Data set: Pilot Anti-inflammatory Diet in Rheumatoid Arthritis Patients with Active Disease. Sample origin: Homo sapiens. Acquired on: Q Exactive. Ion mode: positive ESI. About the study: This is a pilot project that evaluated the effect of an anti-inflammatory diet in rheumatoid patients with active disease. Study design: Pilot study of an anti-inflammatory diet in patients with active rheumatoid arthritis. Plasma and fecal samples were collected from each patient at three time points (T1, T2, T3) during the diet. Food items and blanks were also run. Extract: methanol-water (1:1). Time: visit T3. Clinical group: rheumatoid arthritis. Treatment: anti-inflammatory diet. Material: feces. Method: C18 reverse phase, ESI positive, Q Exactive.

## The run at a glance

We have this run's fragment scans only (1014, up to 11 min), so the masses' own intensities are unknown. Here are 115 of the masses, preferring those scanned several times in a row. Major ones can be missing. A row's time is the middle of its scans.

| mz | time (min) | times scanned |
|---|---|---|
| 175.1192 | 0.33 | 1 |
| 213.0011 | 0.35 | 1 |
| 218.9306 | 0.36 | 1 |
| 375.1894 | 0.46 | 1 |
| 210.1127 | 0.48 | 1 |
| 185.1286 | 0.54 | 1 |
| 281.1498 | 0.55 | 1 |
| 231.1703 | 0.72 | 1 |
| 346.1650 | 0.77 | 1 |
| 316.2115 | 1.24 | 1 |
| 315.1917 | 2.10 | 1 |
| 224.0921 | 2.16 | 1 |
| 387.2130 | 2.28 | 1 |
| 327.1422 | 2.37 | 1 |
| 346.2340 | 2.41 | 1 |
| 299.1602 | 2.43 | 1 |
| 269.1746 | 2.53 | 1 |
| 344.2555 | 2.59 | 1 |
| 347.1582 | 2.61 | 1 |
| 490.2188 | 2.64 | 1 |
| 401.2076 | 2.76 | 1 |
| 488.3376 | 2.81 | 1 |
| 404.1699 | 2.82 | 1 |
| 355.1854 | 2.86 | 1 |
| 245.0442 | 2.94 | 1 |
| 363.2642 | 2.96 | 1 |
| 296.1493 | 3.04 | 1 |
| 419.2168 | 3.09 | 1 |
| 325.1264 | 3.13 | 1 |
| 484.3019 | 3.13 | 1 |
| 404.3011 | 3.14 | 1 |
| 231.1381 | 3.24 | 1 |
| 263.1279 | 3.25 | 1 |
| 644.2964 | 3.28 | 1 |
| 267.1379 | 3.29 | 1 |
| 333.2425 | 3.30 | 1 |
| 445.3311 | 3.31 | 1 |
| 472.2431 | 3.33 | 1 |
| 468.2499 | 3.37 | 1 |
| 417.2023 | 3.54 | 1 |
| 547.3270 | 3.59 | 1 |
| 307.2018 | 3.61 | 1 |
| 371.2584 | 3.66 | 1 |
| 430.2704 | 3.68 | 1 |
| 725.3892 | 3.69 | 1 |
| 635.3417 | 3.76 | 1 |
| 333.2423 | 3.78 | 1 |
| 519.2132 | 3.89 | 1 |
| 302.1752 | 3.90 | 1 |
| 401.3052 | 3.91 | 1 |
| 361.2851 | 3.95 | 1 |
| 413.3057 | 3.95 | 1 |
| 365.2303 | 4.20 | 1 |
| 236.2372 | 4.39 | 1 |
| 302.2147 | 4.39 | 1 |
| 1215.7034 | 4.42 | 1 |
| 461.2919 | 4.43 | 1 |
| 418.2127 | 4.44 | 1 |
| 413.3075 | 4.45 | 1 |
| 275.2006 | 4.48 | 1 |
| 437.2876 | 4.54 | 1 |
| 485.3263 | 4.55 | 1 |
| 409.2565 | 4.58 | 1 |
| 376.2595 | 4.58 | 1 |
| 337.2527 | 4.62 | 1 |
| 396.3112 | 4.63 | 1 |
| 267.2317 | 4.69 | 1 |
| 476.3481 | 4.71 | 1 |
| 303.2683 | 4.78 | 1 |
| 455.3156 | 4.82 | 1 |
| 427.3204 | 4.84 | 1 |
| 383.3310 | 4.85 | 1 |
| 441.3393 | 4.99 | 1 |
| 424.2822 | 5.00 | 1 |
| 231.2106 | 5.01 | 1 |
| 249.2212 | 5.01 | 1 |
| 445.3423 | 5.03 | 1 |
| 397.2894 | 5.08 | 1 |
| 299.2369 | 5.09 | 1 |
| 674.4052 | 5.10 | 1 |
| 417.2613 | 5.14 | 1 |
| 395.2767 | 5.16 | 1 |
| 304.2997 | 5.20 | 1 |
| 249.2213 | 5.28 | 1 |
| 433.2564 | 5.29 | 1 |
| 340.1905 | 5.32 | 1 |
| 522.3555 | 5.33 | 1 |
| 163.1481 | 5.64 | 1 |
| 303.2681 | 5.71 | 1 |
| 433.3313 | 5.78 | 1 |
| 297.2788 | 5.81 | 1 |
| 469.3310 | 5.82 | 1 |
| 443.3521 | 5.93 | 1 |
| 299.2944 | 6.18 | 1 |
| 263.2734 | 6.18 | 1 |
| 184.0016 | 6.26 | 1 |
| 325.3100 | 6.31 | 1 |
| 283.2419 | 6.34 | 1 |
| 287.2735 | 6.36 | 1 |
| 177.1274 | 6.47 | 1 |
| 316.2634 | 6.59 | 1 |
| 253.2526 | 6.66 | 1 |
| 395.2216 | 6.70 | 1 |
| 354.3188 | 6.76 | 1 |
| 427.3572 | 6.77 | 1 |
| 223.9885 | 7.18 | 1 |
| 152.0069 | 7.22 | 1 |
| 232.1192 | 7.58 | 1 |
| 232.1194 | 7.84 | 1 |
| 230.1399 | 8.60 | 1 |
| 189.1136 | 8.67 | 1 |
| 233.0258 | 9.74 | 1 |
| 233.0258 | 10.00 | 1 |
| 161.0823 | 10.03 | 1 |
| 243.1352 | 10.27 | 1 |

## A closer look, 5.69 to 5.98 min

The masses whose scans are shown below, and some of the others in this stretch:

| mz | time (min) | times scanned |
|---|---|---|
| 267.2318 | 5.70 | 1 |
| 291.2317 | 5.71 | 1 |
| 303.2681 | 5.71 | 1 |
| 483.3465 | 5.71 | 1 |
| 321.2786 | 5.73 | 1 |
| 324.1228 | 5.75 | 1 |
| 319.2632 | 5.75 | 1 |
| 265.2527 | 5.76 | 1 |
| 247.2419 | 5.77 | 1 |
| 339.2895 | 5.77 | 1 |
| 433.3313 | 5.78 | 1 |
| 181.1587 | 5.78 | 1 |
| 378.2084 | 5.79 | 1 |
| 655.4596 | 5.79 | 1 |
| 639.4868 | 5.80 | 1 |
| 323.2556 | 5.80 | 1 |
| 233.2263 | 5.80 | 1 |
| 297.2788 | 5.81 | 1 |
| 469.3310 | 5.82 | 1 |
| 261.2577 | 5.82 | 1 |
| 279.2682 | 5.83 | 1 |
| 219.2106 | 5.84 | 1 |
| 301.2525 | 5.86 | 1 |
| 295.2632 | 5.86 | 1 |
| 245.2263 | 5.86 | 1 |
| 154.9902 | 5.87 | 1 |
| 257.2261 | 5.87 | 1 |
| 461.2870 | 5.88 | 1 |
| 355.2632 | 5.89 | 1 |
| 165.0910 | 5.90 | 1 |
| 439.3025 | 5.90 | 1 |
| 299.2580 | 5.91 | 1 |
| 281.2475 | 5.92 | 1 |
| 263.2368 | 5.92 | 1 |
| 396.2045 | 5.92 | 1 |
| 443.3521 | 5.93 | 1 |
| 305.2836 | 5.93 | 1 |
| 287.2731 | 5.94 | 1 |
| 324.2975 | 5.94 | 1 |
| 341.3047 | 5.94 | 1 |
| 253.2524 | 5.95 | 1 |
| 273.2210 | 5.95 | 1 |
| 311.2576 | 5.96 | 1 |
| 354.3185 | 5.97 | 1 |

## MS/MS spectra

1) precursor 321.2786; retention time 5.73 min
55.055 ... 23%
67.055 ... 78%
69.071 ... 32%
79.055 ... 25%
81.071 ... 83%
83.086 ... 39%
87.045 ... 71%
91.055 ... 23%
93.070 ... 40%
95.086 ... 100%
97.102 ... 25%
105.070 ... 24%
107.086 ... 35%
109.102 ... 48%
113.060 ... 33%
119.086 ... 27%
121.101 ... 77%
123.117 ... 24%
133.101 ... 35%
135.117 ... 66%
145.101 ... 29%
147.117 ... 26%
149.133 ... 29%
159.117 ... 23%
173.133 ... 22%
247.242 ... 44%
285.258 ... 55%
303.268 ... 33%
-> Precursor loses H2O to 303.268, 2 H2O to 285.258. By mass alone: 149.133 C11H17+, 147.117 C11H15+, 135.117 C10H15+, 133.101 C10H13+, 123.117 C9H15+, 121.101 C9H13+, 119.086 C9H11+, 113.060 C6H9O2+, 109.102 C8H13+, 107.086 C8H11+, 105.070 C8H9+, 97.102 C7H13+, 95.086 C7H11+, 93.070 C7H9+, 91.055 C7H7+, 87.045 C4H7O2+, 83.086 C6H11+, 81.071 C6H9+, 79.055 C6H7+, 69.071 C5H9+. Formula: undetermined. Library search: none.

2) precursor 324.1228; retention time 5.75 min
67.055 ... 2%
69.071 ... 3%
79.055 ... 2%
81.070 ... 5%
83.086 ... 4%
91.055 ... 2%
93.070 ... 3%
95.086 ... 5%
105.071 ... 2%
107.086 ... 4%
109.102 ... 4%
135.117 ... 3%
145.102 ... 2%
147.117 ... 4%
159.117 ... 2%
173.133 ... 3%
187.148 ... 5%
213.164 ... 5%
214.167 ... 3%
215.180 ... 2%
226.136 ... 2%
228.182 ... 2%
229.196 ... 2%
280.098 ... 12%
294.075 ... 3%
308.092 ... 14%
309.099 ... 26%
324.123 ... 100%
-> Composition C19H18NO4+; not identified further.

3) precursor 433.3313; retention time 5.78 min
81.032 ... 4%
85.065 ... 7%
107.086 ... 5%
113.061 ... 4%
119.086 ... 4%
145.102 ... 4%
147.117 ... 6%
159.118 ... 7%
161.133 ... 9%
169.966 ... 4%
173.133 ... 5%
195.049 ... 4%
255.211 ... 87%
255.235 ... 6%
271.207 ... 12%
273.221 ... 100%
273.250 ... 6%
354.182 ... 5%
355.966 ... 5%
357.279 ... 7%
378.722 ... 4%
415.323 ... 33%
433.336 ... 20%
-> Composition C27H45O4+; not identified further. (p = 1.00).
Peak assignments:
  433.336: C27H45O4+ (precursor)
  415.323: C27H43O3+ loss of H2O
  357.279: C24H37O2+ loss of C3H8O2
  273.221: C19H29O+
  271.207: C19H27O+
  255.211: C19H27+
  173.133: C13H17+
  161.133: C12H17+
  159.118: C12H15+
  147.117: C11H15+
  145.102: C11H13+
  119.086: C9H11+
  113.061: C6H9O2+
  107.086: C8H11+
  85.065: C5H9O+

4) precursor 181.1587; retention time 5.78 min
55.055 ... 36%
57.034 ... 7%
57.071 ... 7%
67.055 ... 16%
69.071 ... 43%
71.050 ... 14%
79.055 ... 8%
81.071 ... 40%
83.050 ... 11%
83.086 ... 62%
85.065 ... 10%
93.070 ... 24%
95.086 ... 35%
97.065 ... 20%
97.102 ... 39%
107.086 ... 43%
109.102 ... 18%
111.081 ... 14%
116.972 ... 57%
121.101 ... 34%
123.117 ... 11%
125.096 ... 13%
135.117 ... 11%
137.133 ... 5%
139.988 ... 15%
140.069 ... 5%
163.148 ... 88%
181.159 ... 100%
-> Composition C12H21O+; not identified further. (p = 1.00).
Peak assignments:
  181.159: C12H21O+ (precursor)
  163.148: C12H19+ loss of H2O
  137.133: C10H17+ loss of C2H4O
  135.117: C10H15+ loss of C2H6O
  125.096: C8H13O+ loss of C4H8
  123.117: C9H15+ loss of C3H6O
  121.101: C9H13+ loss of C3H8O
  111.081: C7H11O+ loss of C5H10
  109.102: C8H13+ loss of C4H8O
  107.086: C8H11+ loss of C4H10O
  97.102: C7H13+ loss of C5H8O
  97.065: C6H9O+ loss of C6H12
  95.086: C7H11+ loss of C5H10O
  93.070: C7H9+ loss of C5H12O
  85.065: C5H9O+ loss of C7H12
  83.086: C6H11+ loss of C6H10O
  83.050: C5H7O+ loss of C7H14
  81.071: C6H9+
  79.055: C6H7+
  71.050: C4H7O+
  69.071: C5H9+
  67.055: C5H7+
  57.071: C4H9+
  57.034: C3H5O+
  55.055: C4H7+

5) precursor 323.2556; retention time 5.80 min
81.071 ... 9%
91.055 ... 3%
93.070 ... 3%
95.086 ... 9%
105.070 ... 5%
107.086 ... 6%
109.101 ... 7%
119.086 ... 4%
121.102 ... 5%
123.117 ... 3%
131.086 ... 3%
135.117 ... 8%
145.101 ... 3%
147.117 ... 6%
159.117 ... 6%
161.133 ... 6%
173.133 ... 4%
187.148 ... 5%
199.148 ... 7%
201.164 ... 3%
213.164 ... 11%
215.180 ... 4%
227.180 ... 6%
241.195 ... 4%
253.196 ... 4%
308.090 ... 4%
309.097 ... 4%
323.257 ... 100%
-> Best ion formula, uncertain: C18H36NaO3+. This spectrum alone may not be enough to confirm it. (p = 0.64).
Peak assignments:
  323.257: C18H36NaO3+ (precursor)
  161.133: C12H17+
  147.117: C11H15+
  135.117: C10H15+
  123.117: C9H15+
  121.102: C9H13+
  119.086: C9H11+
  109.101: C8H13+
  107.086: C8H11+
  105.070: C8H9+
  95.086: C7H11+
  93.070: C7H9+
  91.055: C7H7+
  81.071: C6H9+

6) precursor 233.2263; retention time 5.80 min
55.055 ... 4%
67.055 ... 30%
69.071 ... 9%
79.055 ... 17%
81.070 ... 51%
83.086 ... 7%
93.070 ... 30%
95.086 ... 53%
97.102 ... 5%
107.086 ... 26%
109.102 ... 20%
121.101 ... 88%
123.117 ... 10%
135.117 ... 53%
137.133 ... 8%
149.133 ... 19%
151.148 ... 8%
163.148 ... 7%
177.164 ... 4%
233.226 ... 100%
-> Composition C17H29+; not identified further. (p = 1.00).
Peak assignments:
  233.226: C17H29+ (precursor)
  177.164: C13H21+ loss of C4H8
  163.148: C12H19+ loss of C5H10
  151.148: C11H19+ loss of C6H10
  149.133: C11H17+ loss of C6H12
  137.133: C10H17+ loss of C7H12
  135.117: C10H15+ loss of C7H14
  123.117: C9H15+
  121.101: C9H13+
  109.102: C8H13+
  107.086: C8H11+
  97.102: C7H13+
  95.086: C7H11+
  93.070: C7H9+
  83.086: C6H11+
  81.070: C6H9+
  79.055: C6H7+
  69.071: C5H9+
  67.055: C5H7+
  55.055: C4H7+

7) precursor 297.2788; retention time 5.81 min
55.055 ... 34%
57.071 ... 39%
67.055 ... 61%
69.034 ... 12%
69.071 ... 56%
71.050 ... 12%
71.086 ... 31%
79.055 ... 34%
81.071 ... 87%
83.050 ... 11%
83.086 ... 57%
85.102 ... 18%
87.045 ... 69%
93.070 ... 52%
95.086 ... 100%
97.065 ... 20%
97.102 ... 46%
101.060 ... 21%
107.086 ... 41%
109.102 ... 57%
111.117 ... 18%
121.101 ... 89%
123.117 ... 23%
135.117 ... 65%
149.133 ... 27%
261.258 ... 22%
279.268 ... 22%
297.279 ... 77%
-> Likely formula C19H36O2 ([M+H]+, ion C19H37O2+). (p = 0.77).
Peak assignments:
  297.279: C19H37O2+ (precursor)
  279.268: C19H35O+ loss of H2O
  261.258: C19H33+ loss of 2 H2O
  149.133: C11H17+
  135.117: C10H15+
  123.117: C9H15+
  121.101: C9H13+
  111.117: C8H15+
  109.102: C8H13+
  107.086: C8H11+
  101.060: C5H9O2+
  97.102: C7H13+
  97.065: C6H9O+
  95.086: C7H11+
  93.070: C7H9+
  87.045: C4H7O2+
  85.102: C6H13+
  83.086: C6H11+
  83.050: C5H7O+
  81.071: C6H9+
  79.055: C6H7+
  71.086: C5H11+
  71.050: C4H7O+
  69.071: C5H9+
  69.034: C4H5O+
  67.055: C5H7+
  57.071: C4H9+
  55.055: C4H7+

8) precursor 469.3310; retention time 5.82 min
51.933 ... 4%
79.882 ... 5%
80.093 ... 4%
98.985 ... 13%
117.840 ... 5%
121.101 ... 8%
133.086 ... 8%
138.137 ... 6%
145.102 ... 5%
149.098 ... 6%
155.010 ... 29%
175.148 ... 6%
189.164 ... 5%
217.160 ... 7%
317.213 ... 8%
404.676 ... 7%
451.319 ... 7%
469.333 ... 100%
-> Composition C30H45O4+; not identified further.

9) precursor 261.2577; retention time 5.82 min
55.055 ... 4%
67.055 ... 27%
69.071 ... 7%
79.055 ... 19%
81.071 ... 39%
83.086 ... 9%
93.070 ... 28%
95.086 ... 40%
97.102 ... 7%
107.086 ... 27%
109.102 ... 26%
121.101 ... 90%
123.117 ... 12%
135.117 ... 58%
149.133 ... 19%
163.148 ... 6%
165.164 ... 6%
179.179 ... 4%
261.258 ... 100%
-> Elutes with scan 7, and together they fit one molecule, C19H36O2, as [M+H]+ there and [M+H-2H2O]+ here. The ion is then C19H33+.
Peak assignments:
  261.258: C19H33+ (precursor)
  179.179: C13H23+ loss of C6H10
  165.164: C12H21+ loss of C7H12
  163.148: C12H19+ loss of C7H14
  149.133: C11H17+
  135.117: C10H15+
  123.117: C9H15+
  121.101: C9H13+
  109.102: C8H13+
  107.086: C8H11+
  97.102: C7H13+
  95.086: C7H11+
  93.070: C7H9+
  83.086: C6H11+
  81.071: C6H9+
  79.055: C6H7+
  69.071: C5H9+
  67.055: C5H7+
  55.055: C4H7+

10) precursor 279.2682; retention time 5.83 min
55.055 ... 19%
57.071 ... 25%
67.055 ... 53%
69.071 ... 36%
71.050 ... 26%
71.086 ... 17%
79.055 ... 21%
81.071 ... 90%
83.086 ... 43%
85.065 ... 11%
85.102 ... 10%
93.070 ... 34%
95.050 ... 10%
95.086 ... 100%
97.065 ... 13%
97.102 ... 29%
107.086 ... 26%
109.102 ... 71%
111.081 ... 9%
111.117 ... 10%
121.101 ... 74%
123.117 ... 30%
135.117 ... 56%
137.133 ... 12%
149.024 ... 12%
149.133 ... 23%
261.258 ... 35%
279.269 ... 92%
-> Appears at about the same time as scan 7, and the two masses fit one molecule, C19H36O2, as [M+H]+ there and [M+H-H2O]+ here. The ion is then C19H35O+.
Peak assignments:
  279.269: C19H35O+ (precursor)
  261.258: C19H33+ loss of H2O
  149.133: C11H17+
  137.133: C10H17+
  135.117: C10H15+
  123.117: C9H15+
  121.101: C9H13+
  111.117: C8H15+
  111.081: C7H11O+
  109.102: C8H13+
  107.086: C8H11+
  97.102: C7H13+
  97.065: C6H9O+
  95.086: C7H11+
  95.050: C6H7O+
  93.070: C7H9+
  85.102: C6H13+
  85.065: C5H9O+
  83.086: C6H11+
  81.071: C6H9+
  79.055: C6H7+
  71.086: C5H11+
  71.050: C4H7O+
  69.071: C5H9+
  67.055: C5H7+
  57.071: C4H9+
  55.055: C4H7+

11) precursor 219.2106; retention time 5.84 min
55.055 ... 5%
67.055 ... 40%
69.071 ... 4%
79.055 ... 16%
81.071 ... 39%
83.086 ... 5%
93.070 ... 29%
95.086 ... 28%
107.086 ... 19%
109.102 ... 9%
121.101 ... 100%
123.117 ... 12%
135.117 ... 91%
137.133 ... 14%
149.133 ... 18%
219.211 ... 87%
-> Composition C16H27+; not identified further. (p = 1.00).
Peak assignments:
  219.211: C16H27+ (precursor)
  149.133: C11H17+ loss of C5H10
  137.133: C10H17+ loss of C6H10
  135.117: C10H15+ loss of C6H12
  123.117: C9H15+ loss of C7H12
  121.101: C9H13+ loss of C7H14
  109.102: C8H13+
  107.086: C8H11+
  95.086: C7H11+
  93.070: C7H9+
  83.086: C6H11+
  81.071: C6H9+
  79.055: C6H7+
  69.071: C5H9+
  67.055: C5H7+
  55.055: C4H7+

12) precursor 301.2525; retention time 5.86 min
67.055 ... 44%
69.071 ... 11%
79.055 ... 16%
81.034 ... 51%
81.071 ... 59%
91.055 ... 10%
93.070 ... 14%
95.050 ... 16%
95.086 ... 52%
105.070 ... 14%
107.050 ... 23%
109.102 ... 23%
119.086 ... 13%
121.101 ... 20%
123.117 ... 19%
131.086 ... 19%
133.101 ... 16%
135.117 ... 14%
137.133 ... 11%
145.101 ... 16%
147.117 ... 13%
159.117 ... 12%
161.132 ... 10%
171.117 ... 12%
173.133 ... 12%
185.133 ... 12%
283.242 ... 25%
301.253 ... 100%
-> Composition C21H33O+; not identified further. (p = 0.99).
Possible structures (probability):
  2-[(1E,8Z,11Z)-heptadeca-1,8,11-trienyl]furan, CCCCCC=CCC=CCCCCCC=Cc1ccco1 as [M+H]+ 0.44
  1,4-Epoxy-16-hydroxyheneicos-1,3,12,14-tetraene, CCCCCC(O)C=CC=CCCCCCCCc1ccco1 as [M+H-H2O]+ 0.09
  none of these 0.47
Peak assignments:
  301.253: C21H33O+ (precursor)
  283.242: C21H31+ loss of H2O
  185.133: C14H17+
  173.133: C13H17+
  171.117: C13H15+
  161.132: C12H17+
  159.117: C12H15+
  147.117: C11H15+
  145.101: C11H13+
  137.133: C10H17+
  135.117: C10H15+
  133.101: C10H13+
  131.086: C10H11+
  123.117: C9H15+
  121.101: C9H13+
  119.086: C9H11+
  109.102: C8H13+
  107.050: C7H7O+
  105.070: C8H9+
  95.086: C7H11+
  95.050: C6H7O+
  93.070: C7H9+
  91.055: C7H7+
  81.071: C6H9+
  81.034: C5H5O+
  79.055: C6H7+
  69.071: C5H9+
  67.055: C5H7+

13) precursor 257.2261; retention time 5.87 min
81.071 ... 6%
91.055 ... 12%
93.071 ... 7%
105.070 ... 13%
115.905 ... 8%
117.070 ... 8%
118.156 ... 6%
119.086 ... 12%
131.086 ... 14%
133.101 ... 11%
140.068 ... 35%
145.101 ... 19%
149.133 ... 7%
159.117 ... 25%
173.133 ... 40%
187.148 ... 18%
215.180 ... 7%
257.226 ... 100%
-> Composition C19H29+; not identified further. (p = 0.99).
Possible structures for C19H30O [M+H-H2O]+ (probability):
  nonadeca-4,8,10,13,16-pentaen-7-ol, CCC=CCC=CCC=CC=CC(O)CC=CCCC 0.17
  CCC=CCC(O)C=CC=CCC=CCC=CCCC (in silico) 0.07
  none of these 0.76
Peak assignments:
  257.226: C19H29+ (precursor)
  215.180: C16H23+ loss of C3H6
  187.148: C14H19+ loss of C5H10
  173.133: C13H17+ loss of C6H12
  159.117: C12H15+ loss of C7H14
  149.133: C11H17+
  145.101: C11H13+
  133.101: C10H13+
  131.086: C10H11+
  119.086: C9H11+
  117.070: C9H9+
  105.070: C8H9+
  93.071: C7H9+
  91.055: C7H7+
  81.071: C6H9+

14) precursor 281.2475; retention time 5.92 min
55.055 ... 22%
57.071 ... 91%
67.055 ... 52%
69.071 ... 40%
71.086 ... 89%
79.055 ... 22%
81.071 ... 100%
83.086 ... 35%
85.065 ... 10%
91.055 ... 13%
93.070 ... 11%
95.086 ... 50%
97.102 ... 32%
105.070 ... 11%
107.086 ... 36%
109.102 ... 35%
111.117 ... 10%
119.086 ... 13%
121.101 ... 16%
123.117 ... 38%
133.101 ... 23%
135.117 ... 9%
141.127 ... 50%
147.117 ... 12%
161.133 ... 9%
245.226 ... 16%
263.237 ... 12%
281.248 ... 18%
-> Composition C18H33O2+; not identified further. (p = 1.00). Likely class: Fatty Acyls.
Peak assignments:
  281.248: C18H33O2+ (precursor)
  263.237: C18H31O+ loss of H2O
  245.226: C18H29+ loss of 2 H2O
  147.117: C11H15+
  141.127: C9H17O+
  135.117: C10H15+
  133.101: C10H13+
  123.117: C9H15+
  121.101: C9H13+
  119.086: C9H11+
  111.117: C8H15+
  109.102: C8H13+
  107.086: C8H11+
  105.070: C8H9+
  97.102: C7H13+
  95.086: C7H11+
  93.070: C7H9+
  91.055: C7H7+
  85.065: C5H9O+
  83.086: C6H11+
  81.071: C6H9+
  79.055: C6H7+
  71.086: C5H11+
  69.071: C5H9+
  67.055: C5H7+
  57.071: C4H9+
  55.055: C4H7+

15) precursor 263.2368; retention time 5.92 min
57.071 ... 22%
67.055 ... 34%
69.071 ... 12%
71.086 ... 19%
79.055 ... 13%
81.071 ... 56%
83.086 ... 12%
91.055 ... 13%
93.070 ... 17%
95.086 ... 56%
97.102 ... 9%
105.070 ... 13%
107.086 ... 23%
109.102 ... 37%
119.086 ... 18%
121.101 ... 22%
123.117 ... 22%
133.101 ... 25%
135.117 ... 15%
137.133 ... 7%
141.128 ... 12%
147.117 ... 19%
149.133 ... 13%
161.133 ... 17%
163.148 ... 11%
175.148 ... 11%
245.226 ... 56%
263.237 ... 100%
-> Composition C18H31O+; not identified further. (p = 1.00). Likely class: Fatty Acyls.
Peak assignments:
  263.237: C18H31O+ (precursor)
  245.226: C18H29+ loss of H2O
  175.148: C13H19+ loss of C5H12O
  163.148: C12H19+
  161.133: C12H17+
  149.133: C11H17+
  147.117: C11H15+
  141.128: C9H17O+
  137.133: C10H17+
  135.117: C10H15+
  133.101: C10H13+
  123.117: C9H15+
  121.101: C9H13+
  119.086: C9H11+
  109.102: C8H13+
  107.086: C8H11+
  105.070: C8H9+
  97.102: C7H13+
  95.086: C7H11+
  93.070: C7H9+
  91.055: C7H7+
  83.086: C6H11+
  81.071: C6H9+
  79.055: C6H7+
  71.086: C5H11+
  69.071: C5H9+
  67.055: C5H7+
  57.071: C4H9+

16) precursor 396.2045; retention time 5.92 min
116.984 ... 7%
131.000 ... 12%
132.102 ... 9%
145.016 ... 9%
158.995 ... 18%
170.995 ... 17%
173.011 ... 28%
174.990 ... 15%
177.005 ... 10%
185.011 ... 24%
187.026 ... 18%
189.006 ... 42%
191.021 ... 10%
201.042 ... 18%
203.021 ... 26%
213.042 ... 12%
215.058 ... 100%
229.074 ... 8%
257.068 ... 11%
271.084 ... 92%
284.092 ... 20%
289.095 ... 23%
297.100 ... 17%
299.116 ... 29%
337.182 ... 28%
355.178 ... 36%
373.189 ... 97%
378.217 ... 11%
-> Reads as metal adduct ion. (p = 0.60)

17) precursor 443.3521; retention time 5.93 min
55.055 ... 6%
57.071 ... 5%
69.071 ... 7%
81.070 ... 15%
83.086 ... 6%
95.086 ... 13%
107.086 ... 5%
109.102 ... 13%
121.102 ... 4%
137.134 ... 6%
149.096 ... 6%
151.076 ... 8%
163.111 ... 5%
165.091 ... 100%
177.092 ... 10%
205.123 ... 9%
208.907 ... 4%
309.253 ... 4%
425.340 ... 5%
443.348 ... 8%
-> Composition C29H47O3+; not identified further. (p = 1.00). Likely class: Prenol lipids.
Peak assignments:
  443.348: C29H47O3+ (precursor)
  205.123: C13H17O2+
  177.092: C11H13O2+
  165.091: C10H13O2+
  163.111: C11H15O+
  151.076: C9H11O2+
  149.096: C10H13O+
  137.134: C10H17+
  121.102: C9H13+
  109.102: C8H13+
  107.086: C8H11+
  95.086: C7H11+
  83.086: C6H11+
  81.070: C6H9+
  69.071: C5H9+
  57.071: C4H9+
  55.055: C4H7+

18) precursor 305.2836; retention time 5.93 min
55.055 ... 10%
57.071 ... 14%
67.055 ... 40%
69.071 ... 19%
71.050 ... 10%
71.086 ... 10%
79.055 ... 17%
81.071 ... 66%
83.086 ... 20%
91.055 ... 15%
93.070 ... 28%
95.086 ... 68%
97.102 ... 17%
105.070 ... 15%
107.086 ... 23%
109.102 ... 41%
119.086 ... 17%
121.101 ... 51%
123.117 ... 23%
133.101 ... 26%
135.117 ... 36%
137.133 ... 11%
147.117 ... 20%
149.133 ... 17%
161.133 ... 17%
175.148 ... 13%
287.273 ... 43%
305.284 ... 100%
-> Composition C21H37O+; not identified further. (p = 1.00).
Peak assignments:
  305.284: C21H37O+ (precursor)
  287.273: C21H35+ loss of H2O
  175.148: C13H19+
  161.133: C12H17+
  149.133: C11H17+
  147.117: C11H15+
  137.133: C10H17+
  135.117: C10H15+
  133.101: C10H13+
  123.117: C9H15+
  121.101: C9H13+
  119.086: C9H11+
  109.102: C8H13+
  107.086: C8H11+
  105.070: C8H9+
  97.102: C7H13+
  95.086: C7H11+
  93.070: C7H9+
  91.055: C7H7+
  83.086: C6H11+
  81.071: C6H9+
  79.055: C6H7+
  71.086: C5H11+
  71.050: C4H7O+
  69.071: C5H9+
  67.055: C5H7+
  57.071: C4H9+
  55.055: C4H7+

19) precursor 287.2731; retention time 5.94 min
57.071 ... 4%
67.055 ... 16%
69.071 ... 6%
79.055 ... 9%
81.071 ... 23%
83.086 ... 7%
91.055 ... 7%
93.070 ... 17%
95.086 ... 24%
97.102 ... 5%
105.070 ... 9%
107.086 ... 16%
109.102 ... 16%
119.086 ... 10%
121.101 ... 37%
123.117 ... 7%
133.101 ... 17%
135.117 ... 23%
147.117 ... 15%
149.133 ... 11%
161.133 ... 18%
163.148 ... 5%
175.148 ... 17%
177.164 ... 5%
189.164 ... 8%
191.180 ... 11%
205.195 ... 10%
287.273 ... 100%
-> Composition C21H35+; not identified further. (p = 0.99).
Peak assignments:
  287.273: C21H35+ (precursor)
  205.195: C15H25+ loss of C6H10
  191.180: C14H23+ loss of C7H12
  189.164: C14H21+ loss of C7H14
  177.164: C13H21+
  175.148: C13H19+
  163.148: C12H19+
  161.133: C12H17+
  149.133: C11H17+
  147.117: C11H15+
  135.117: C10H15+
  133.101: C10H13+
  123.117: C9H15+
  121.101: C9H13+
  119.086: C9H11+
  109.102: C8H13+
  107.086: C8H11+
  105.070: C8H9+
  97.102: C7H13+
  95.086: C7H11+
  93.070: C7H9+
  91.055: C7H7+
  83.086: C6H11+
  81.071: C6H9+
  79.055: C6H7+
  69.071: C5H9+
  67.055: C5H7+
  57.071: C4H9+

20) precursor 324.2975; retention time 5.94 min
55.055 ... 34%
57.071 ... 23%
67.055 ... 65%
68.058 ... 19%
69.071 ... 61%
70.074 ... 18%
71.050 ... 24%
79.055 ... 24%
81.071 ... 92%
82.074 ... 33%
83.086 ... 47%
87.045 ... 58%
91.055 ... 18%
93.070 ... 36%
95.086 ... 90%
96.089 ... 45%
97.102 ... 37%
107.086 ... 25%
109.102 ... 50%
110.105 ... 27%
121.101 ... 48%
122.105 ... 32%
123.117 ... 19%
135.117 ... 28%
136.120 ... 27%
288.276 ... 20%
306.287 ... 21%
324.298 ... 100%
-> Best ion formula, uncertain: C21H39O2+. The selected precursor is its M+1 isotope peak. (p = 0.78)

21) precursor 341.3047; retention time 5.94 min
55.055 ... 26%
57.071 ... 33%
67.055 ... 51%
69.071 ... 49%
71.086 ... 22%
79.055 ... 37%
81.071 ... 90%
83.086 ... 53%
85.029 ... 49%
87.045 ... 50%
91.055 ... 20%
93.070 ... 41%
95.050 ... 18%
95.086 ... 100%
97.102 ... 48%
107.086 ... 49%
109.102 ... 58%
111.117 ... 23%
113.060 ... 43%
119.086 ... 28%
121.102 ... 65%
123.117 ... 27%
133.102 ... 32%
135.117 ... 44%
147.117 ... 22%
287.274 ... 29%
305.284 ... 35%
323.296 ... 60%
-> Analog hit: FA 22:1 | [M+H]+ | delta +1.9793 | +O -CH2. Likely C21H40O3, observed as [M+H]+. The link is tentative.
Peak assignments:
  323.296: C21H39O2+ loss of H2O
  305.284: C21H37O+ loss of 2 H2O
  135.117: C10H15+
  123.117: C9H15+
  121.102: C9H13+
  113.060: C6H9O2+
  111.117: C8H15+
  109.102: C8H13+
  107.086: C8H11+
  97.102: C7H13+
  95.086: C7H11+
  95.050: C6H7O+
  93.070: C7H9+
  87.045: C4H7O2+
  85.029: C4H5O2+
  83.086: C6H11+
  81.071: C6H9+
  79.055: C6H7+
  71.086: C5H11+
  69.071: C5H9+
  67.055: C5H7+
  57.071: C4H9+
  55.055: C4H7+

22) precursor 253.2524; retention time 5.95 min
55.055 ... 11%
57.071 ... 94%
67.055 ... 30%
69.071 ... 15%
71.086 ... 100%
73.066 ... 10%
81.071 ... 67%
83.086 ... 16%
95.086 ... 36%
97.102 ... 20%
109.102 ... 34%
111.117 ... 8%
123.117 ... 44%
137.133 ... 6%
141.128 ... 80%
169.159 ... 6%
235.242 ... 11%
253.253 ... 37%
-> Composition C17H33O+; not identified further. (p = 1.00). Likely class: Fatty Acyls.
Peak assignments:
  253.253: C17H33O+ (precursor)
  235.242: C17H31+ loss of H2O
  169.159: C11H21O+ loss of C6H12
  141.128: C9H17O+
  137.133: C10H17+
  123.117: C9H15+
  111.117: C8H15+
  109.102: C8H13+
  97.102: C7H13+
  95.086: C7H11+
  83.086: C6H11+
  81.071: C6H9+
  73.066: C4H9O+
  71.086: C5H11+
  69.071: C5H9+
  67.055: C5H7+
  57.071: C4H9+
  55.055: C4H7+

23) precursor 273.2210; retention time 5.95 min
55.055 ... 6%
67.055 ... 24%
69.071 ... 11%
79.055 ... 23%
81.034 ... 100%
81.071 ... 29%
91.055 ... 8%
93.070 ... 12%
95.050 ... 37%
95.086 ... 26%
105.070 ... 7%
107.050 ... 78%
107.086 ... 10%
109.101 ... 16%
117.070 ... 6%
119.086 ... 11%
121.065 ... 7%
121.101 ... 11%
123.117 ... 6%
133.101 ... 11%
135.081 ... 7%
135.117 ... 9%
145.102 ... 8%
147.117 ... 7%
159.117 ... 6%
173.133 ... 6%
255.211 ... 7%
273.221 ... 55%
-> Composition C19H29O+; not identified further. (p = 1.00).
Peak assignments:
  273.221: C19H29O+ (precursor)
  255.211: C19H27+ loss of H2O
  173.133: C13H17+
  159.117: C12H15+
  147.117: C11H15+
  145.102: C11H13+
  135.117: C10H15+
  135.081: C9H11O+
  133.101: C10H13+
  123.117: C9H15+
  121.101: C9H13+
  121.065: C8H9O+
  119.086: C9H11+
  117.070: C9H9+
  109.101: C8H13+
  107.086: C8H11+
  107.050: C7H7O+
  105.070: C8H9+
  95.086: C7H11+
  95.050: C6H7O+
  93.070: C7H9+
  91.055: C7H7+
  81.071: C6H9+
  81.034: C5H5O+
  79.055: C6H7+
  69.071: C5H9+
  67.055: C5H7+
  55.055: C4H7+

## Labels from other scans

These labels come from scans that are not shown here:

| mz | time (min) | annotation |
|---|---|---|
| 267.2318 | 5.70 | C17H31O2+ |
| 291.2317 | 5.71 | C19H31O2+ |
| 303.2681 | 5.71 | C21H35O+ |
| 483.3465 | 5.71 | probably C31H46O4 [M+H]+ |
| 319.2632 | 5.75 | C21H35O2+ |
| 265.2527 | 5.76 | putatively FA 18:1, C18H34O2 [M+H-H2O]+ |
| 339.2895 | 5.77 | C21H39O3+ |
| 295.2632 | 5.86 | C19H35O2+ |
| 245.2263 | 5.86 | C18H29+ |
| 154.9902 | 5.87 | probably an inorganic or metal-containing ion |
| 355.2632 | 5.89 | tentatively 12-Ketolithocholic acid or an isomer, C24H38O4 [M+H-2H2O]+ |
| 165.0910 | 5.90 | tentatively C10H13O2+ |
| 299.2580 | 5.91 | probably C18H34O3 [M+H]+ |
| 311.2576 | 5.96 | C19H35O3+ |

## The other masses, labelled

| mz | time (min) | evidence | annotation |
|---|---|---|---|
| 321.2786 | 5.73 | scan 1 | no label |
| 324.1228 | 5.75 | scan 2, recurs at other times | probably C19H18NO4+ (perhaps background, or a peak's tail) |
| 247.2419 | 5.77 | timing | probably [M+H-2H2O]+ of the molecule that gives 265.2527 (putatively FA 18:1) |
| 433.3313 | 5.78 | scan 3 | C27H45O4+ |
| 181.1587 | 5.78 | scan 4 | C12H21O+ |
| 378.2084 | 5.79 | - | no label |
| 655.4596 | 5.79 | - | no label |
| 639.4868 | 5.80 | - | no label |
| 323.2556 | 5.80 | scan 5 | tentatively C18H36NaO3+ |
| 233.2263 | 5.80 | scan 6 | C17H29+ |
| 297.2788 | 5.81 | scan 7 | probably C19H36O2 [M+H]+ |
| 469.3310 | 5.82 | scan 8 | probably C30H45O4+ |
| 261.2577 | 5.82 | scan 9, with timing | probably [M+H-2H2O]+ of the molecule that gives 297.2788 (C19H36O2) |
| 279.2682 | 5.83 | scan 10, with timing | probably [M+H-H2O]+ of the molecule that gives 297.2788 (C19H36O2) |
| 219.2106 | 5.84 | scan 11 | C16H27+ |
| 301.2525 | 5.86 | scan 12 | C21H33O+ |
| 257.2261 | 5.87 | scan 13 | C19H29+ |
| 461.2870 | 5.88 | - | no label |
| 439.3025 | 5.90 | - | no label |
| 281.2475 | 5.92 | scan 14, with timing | probably [M+H-H2O]+ of the molecule that gives 299.2580 (C18H34O3) |
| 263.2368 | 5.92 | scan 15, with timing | probably [M+H-2H2O]+ of the molecule that gives 299.2580 (C18H34O3) |
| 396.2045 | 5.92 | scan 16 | probably a metal adduct ion |
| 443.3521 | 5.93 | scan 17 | C29H47O3+ |
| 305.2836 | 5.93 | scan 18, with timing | probably [M+H-2H2O]+ of the molecule that gives 341.3047 (C21H40O3) |
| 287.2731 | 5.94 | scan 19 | C21H35+ |
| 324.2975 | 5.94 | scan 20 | perhaps an isotope peak of C21H39O2+ |
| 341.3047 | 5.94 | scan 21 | probably C21H40O3 [M+H]+ |
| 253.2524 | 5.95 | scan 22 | C17H33O+ |
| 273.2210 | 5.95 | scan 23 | C19H29O+ |
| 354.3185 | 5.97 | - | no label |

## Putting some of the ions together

- At 5.76 min, 2 masses probably come from one molecule, putatively FA 18:1 (C18H34O2): 265.2527 [M+H-H2O]+ and 247.2419 [M+H-2H2O]+.
- At 5.81 min, 3 masses probably come from one molecule, C19H36O2: 297.2788 [M+H]+, 279.2682 [M+H-H2O]+ and 261.2577 [M+H-2H2O]+.
- At 5.91 min, 3 masses probably come from one molecule, C18H34O3: 299.2580 [M+H]+, 281.2475 [M+H-H2O]+ and 263.2368 [M+H-2H2O]+.
- At 5.94 min, 2 masses probably come from one molecule, C21H40O3: 341.3047 [M+H]+ and 305.2836 [M+H-2H2O]+.